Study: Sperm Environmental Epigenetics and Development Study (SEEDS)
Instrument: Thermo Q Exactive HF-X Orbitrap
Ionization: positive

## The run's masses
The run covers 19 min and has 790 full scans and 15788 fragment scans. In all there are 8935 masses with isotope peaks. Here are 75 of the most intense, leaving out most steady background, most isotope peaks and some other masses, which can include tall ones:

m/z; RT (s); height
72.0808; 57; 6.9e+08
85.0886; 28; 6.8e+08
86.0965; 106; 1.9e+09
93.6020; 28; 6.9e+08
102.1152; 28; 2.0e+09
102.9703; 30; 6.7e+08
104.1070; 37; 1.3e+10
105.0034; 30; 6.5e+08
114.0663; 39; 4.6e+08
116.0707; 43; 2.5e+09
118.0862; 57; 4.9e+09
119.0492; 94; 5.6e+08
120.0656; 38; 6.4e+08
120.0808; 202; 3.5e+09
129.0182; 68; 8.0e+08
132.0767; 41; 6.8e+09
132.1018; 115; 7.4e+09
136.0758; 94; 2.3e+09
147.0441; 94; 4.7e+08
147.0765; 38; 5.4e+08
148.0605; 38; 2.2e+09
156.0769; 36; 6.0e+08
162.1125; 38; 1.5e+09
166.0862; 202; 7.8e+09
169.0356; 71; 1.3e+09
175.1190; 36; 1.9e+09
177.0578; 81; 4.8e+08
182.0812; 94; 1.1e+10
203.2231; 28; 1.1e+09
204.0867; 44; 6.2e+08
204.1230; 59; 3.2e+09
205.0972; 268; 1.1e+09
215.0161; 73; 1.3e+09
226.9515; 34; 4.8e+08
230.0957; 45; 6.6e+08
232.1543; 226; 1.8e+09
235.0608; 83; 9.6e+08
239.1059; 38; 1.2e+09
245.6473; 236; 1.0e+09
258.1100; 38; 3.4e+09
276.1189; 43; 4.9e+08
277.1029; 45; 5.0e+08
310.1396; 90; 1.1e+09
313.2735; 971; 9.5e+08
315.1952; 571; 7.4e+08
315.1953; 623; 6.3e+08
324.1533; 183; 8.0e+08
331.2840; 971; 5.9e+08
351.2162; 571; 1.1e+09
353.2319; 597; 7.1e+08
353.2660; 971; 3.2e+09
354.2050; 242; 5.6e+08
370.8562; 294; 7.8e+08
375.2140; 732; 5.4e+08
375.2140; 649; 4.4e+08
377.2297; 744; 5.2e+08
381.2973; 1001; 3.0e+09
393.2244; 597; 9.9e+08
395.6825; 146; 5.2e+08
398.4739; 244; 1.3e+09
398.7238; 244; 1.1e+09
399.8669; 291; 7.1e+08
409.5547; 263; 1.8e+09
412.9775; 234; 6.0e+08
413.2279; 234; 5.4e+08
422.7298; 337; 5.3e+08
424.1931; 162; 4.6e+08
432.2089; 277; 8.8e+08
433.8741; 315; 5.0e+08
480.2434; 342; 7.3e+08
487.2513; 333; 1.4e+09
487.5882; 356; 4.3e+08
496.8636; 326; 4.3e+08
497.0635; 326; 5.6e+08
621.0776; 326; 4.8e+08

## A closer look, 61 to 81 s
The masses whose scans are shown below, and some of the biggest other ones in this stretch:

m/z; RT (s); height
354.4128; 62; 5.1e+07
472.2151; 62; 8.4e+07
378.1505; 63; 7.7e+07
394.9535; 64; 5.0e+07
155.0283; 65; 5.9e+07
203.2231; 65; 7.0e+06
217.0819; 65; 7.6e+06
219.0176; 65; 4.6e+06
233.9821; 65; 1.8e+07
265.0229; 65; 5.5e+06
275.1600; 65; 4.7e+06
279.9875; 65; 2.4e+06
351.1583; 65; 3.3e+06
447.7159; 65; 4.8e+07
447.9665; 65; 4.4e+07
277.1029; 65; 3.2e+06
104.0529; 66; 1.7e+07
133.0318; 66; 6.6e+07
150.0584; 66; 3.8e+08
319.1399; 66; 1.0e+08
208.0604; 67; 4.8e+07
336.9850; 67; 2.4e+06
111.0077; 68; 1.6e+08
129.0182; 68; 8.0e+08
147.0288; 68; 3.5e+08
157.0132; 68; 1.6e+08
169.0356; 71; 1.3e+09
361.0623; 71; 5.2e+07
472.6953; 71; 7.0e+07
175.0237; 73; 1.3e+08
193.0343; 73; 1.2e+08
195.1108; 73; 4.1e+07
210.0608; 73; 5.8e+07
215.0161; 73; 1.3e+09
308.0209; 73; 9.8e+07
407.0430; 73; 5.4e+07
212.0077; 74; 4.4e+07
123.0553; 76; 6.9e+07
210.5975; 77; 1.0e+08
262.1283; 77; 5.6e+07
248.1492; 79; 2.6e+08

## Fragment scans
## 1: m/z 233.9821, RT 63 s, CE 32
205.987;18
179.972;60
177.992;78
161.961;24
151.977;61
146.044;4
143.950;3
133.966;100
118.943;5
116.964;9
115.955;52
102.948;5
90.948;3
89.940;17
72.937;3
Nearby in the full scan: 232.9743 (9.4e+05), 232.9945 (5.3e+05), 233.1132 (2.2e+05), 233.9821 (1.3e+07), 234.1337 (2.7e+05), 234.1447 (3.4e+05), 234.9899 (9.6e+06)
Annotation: Likely inorganic or metal-containing ion. Confidence 0.80.

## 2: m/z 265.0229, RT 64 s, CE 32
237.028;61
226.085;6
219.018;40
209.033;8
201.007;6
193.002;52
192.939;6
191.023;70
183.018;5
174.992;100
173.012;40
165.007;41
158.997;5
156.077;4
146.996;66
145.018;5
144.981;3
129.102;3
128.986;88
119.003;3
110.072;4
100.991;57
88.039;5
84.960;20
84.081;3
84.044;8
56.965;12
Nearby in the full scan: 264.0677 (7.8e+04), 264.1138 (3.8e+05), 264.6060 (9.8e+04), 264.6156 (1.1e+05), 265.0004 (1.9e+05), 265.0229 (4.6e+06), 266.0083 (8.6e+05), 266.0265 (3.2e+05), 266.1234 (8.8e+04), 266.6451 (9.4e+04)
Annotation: Likely calcium adduct ion: CaC7H13O8+. Confidence 0.89.

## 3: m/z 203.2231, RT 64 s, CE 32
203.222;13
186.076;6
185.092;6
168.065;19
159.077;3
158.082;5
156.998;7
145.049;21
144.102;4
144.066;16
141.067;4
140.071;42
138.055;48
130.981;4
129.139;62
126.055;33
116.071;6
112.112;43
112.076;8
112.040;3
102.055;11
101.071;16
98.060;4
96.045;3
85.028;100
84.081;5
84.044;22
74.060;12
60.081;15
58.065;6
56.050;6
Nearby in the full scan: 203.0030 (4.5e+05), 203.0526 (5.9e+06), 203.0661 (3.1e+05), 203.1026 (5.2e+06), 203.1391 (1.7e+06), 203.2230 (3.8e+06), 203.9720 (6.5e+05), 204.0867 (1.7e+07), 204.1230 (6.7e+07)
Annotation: The ion is C10H27N4+. Much of the strong signal is not assigned to this ion. The spectrum may be mixed.

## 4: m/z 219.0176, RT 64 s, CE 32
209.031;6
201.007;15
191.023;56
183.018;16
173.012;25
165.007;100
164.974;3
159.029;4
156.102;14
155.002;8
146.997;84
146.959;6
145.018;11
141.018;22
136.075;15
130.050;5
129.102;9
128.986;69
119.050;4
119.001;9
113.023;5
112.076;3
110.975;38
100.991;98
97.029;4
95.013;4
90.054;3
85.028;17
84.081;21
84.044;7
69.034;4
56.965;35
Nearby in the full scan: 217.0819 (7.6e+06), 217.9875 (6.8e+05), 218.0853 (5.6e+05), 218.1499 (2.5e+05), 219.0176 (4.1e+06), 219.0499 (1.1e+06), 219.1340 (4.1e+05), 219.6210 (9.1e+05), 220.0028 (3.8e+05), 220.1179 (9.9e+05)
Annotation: Likely calcium adduct ion: CaC6H11O6+. Confidence 0.89.

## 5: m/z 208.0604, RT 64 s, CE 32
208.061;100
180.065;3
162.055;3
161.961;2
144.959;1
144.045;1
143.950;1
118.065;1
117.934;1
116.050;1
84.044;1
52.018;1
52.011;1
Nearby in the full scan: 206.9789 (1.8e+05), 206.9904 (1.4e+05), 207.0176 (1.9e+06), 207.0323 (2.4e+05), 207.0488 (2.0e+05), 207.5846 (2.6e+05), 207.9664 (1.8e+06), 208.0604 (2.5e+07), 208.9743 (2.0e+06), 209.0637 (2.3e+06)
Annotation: The ion is C10H10NO4+. Confidence 0.96.
Candidates for C10H9NO4 [M+H]+, with the chance of each:
- 5-(3-carboxyprop-1-enyl)pyridine-2-carboxylic acid, O=C(O)CC=Cc1ccc(C(=O)O)nc1 10%
- something else 90%
Fragment ions:
- 208.061 precursor
- 180.065 C9H10NO3+ loss of CO
- 162.055 C9H8NO2+ loss of CH2O2
- 144.045 C9H6NO+ loss of CH2O2 + H2O
- 118.065 C8H8N+ loss of C2H2O4
- 116.050 C8H6N+ loss of C2H4O4
- 84.044 C4H6NO+
- 52.018 C3H2N+

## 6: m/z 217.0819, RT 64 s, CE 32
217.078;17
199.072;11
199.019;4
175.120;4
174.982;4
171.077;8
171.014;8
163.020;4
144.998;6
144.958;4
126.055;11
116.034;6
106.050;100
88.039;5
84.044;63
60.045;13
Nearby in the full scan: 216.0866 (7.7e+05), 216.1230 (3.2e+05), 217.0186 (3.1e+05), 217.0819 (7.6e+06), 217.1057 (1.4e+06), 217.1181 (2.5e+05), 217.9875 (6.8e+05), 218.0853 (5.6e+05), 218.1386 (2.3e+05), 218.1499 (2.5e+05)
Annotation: [M+H]+ of C8H12N2O5; a weak lead is O=C1CCC(C(=O)NC(CO)C(=O)O)N1 or something close to it. Confidence 0.54. Likely class: Carboxylic acids and derivatives.
Fragment ions:
- 199.072 C8H11N2O4+ loss of H2O
- 171.077 C7H11N2O3+ loss of CH2O2
- 126.055 C6H8NO2+ loss of C2H5NO3
- 116.034 C4H6NO3+
- 106.050 C3H8NO3+
- 88.039 C3H6NO2+
- 84.044 C4H6NO+
- 60.045 C2H6NO+

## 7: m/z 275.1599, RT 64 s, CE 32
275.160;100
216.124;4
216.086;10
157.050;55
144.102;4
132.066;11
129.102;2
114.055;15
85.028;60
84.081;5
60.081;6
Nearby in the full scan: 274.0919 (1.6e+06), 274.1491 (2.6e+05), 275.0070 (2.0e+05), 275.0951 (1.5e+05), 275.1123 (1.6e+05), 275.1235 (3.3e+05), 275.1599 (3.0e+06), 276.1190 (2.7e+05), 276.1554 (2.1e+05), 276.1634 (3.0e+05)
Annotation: Likely formula C12H22N2O5 ([M+H]+, ion C12H23N2O5+). Confidence 0.89. Likely class: Fatty Acyls.
Candidates for C12H22N2O5 [M+H]+, with the chance of each:
- CC(=O)NCCC(=O)OC(CC(=O)[O-])C[N+](C)(C)C (in silico) 20%
- something else 80%
Fragment ions:
- 275.160 precursor
- 157.050 C7H9O4+
- 144.102 C7H14NO2+
- 132.066 C5H10NO3+
- 114.055 C5H8NO2+
- 85.028 C4H5O2+
- 84.081 C5H10N+
- 60.081 C3H10N+

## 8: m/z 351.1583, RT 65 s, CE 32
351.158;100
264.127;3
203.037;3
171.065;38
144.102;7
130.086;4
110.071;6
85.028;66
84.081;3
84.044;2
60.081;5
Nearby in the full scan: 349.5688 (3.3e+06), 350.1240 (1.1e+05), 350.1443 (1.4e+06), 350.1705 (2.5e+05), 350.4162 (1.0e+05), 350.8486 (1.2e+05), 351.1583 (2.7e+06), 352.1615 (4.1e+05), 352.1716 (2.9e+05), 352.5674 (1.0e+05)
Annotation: Tentative composition C14H27N2O6S+. Confidence 0.63.
Candidates for C14H26N2O6S [M+H]+, with the chance of each:
- CC(CC(=O)OC(CC(=O)[O-])C[N+](C)(C)C)SCC(N)C(=O)O (in silico) 12%
- something else 88%
Fragment ions:
- 351.158 precursor
- 264.127 C11H22NO4S+ loss of C3H5NO2
- 203.037 C8H11O4S+
- 171.065 C8H11O4+
- 144.102 C7H14NO2+
- 130.086 C6H12NO2+
- 85.028 C4H5O2+
- 84.081 C5H10N+
- 60.081 C3H10N+

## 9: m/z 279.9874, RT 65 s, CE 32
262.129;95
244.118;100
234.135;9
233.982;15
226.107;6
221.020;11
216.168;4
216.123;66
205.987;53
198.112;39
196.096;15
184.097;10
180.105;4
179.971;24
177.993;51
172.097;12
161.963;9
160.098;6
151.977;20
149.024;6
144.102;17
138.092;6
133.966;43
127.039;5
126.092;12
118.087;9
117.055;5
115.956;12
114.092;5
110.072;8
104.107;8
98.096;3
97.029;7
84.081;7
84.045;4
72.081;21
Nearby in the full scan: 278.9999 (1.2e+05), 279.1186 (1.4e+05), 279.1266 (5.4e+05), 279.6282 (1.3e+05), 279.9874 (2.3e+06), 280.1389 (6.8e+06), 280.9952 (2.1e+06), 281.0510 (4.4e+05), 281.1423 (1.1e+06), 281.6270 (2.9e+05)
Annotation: Neutral losses: C2H2O3 to 205.987. Fragments with one fitting formula: 127.039 C6H7O3+, 97.029 C5H5O2+, 72.081 C4H10N+. No confident formula. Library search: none. The spectrum may be mixed.

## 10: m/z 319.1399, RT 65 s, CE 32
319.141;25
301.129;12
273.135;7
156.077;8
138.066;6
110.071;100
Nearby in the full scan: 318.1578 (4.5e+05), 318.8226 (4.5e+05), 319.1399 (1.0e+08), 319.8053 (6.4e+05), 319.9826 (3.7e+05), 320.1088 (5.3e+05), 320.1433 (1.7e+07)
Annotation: [M+H]+ of C15H18N4O4; a weak lead is histidyltyrosine, NC(Cc1cnc[nH]1)C(=O)NC(Cc1ccc(O)cc1)C(=O)O or something close to it. Confidence 0.52. Likely class: Carboxylic acids and derivatives.
Candidates for C15H18N4O4 [M+H]+, with the chance of each:
- histidyltyrosine, NC(Cc1cnc[nH]1)C(=O)NC(Cc1ccc(O)cc1)C(=O)O 35%
- something else 65%
Fragment ions:
- 319.141 precursor
- 301.129 C15H17N4O3+ loss of H2O
- 273.135 C14H17N4O2+ loss of CH2O2
- 156.077 C6H10N3O2+
- 138.066 C6H8N3O+
- 110.071 C5H8N3+

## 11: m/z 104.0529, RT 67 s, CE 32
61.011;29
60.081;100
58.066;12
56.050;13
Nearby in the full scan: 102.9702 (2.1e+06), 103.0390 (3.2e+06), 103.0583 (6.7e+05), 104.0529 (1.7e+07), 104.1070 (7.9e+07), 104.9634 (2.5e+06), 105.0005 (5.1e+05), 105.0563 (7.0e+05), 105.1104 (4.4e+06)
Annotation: Tentative composition C4H10NS+. Possibly formed in the source. Confidence 0.87. The spectrum may be mixed.
Fragment ions:
- 61.011 C2H5S+ loss of C2H5N
- 60.081 C3H10N+ loss of CS
- 58.066 C3H8N+ loss of CH2S
- 56.050 C3H6N+ loss of CH4S

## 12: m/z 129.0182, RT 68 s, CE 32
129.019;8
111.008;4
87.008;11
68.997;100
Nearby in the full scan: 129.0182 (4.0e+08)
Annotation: The ion is C5H5O4+. Possibly formed in the source. Confidence 0.99.
Fragment ions:
- 129.019 precursor
- 87.008 C3H3O3+ loss of C2H2O
- 68.997 C3HO2+ loss of C2H4O2

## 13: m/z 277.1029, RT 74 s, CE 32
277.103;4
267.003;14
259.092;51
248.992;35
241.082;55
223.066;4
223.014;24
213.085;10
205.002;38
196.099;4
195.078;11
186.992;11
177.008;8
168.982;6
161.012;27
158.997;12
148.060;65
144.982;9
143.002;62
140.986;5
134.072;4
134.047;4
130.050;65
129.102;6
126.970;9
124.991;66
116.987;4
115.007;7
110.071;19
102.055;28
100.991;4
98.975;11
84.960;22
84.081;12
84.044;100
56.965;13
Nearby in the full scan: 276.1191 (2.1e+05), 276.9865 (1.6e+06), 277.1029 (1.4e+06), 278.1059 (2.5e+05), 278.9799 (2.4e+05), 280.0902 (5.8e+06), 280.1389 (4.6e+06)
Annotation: Likely formula C10H16N2O7 ([M+H]+, ion C10H17N2O7+). Confidence 0.98. Likely class: Carboxylic acids and derivatives.
Fragment ions:
- 277.103 precursor
- 259.092 C10H15N2O6+ loss of H2O
- 241.082 C10H13N2O5+ loss of 2 H2O
- 195.078 C9H11N2O3+
- 148.060 C5H10NO4+
- 130.050 C5H8NO3+
- 129.102 C6H13N2O+
- 102.055 C4H8NO2+
- 84.081 C5H10N+
- 84.044 C4H6NO+

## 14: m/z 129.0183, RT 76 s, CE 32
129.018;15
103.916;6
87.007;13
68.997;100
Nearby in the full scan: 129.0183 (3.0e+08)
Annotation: The ion is C5H5O4+. Possibly formed in the source. Confidence 0.98.
Fragment ions:
- 129.018 precursor
- 87.007 C3H3O3+ loss of C2H2O
- 68.997 C3HO2+ loss of C2H4O2

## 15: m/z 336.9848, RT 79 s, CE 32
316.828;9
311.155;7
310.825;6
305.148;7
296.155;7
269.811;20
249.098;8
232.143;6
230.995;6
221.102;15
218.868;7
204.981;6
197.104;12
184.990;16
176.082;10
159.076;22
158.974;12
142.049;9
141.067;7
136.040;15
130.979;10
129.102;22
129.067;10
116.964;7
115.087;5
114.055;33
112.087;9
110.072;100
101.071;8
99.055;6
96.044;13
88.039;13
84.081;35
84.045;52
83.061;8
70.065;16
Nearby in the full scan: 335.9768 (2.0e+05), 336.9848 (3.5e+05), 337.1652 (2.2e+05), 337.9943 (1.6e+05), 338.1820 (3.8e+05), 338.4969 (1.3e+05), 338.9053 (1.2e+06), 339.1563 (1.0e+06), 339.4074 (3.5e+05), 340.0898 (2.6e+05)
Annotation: Fragments with one fitting formula: 115.087 C5H11N2O+, 114.055 C5H8NO2+, 112.087 C5H10N3+, 110.072 C5H8N3+, 101.071 C4H9N2O+, 99.055 C4H7N2O+, 96.044 C5H6NO+, 88.039 C3H6NO2+, 84.081 C5H10N+, 84.045 C4H6NO+, 83.061 C4H7N2+, 70.065 C4H8N+. No confident formula. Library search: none.

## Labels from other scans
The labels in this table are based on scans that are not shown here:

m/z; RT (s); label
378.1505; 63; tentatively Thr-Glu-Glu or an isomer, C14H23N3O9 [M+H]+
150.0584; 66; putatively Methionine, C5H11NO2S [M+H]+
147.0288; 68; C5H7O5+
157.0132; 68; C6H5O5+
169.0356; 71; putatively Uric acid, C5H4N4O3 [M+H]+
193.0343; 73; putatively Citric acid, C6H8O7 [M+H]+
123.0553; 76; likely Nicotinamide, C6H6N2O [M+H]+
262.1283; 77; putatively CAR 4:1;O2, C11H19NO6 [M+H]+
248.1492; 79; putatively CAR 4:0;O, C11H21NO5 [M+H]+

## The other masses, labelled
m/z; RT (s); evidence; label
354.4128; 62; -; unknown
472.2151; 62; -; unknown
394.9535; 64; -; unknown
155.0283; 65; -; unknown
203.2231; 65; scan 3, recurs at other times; probably C10H27N4+ (the spectrum may be mixed) (perhaps background, or a peak's tail)
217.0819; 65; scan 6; tentatively O=C1CCC(C(=O)NC(CO)C(=O)O)N1 or an isomer, C8H12N2O5 [M+H]+
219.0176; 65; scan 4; probably a calcium adduct ion
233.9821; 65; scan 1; probably an inorganic or metal-containing ion
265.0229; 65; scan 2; probably a calcium adduct ion
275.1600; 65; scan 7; probably C12H22N2O5 [M+H]+
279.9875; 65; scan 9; unknown
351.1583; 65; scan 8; tentatively C14H27N2O6S+
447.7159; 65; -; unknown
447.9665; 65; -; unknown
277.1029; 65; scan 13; probably C10H16N2O7 [M+H]+
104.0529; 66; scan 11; tentatively C4H10NS+ (the spectrum may be mixed)
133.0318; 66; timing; probably [M+H-NH3]+ of the molecule that gives 150.0584 (putatively Methionine)
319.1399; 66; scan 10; tentatively histidyltyrosine or an isomer, C15H18N4O4 [M+H]+
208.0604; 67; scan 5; C10H10NO4+
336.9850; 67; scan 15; unknown
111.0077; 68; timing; probably [M+H-2H2O]+ of the molecule that gives 147.0288 (C5H6O5)
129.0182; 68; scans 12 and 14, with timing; probably [M+H-H2O]+ of the molecule that gives 147.0288 (C5H6O5)
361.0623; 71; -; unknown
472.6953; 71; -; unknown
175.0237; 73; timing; probably [M+H-H2O]+ of the molecule that gives 193.0343 (putatively Citric acid)
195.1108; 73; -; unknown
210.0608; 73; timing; probably [M+NH4]+ of the molecule that gives 193.0343 (putatively Citric acid)
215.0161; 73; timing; probably [M+Na]+ of the molecule that gives 193.0343 (putatively Citric acid)
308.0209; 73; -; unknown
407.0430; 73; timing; probably [2M+Na]+ of the molecule that gives 193.0343 (putatively Citric acid)
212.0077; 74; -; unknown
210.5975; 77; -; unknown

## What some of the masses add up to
- At 66 s, 2 masses probably come from one molecule, putatively Methionine (C5H11NO2S): 150.0584 [M+H]+ and 133.0318 [M+H-NH3]+.
- At 68 s, 3 masses probably come from one molecule, C5H6O5: 147.0288 [M+H]+, 129.0182 [M+H-H2O]+ and 111.0077 [M+H-2H2O]+.
- At 73 s, 5 masses probably come from one molecule, putatively Citric acid (C6H8O7): 193.0343 [M+H]+, 215.0161 [M+Na]+, 210.0608 [M+NH4]+, 175.0237 [M+H-H2O]+ and 407.0430 [2M+Na]+.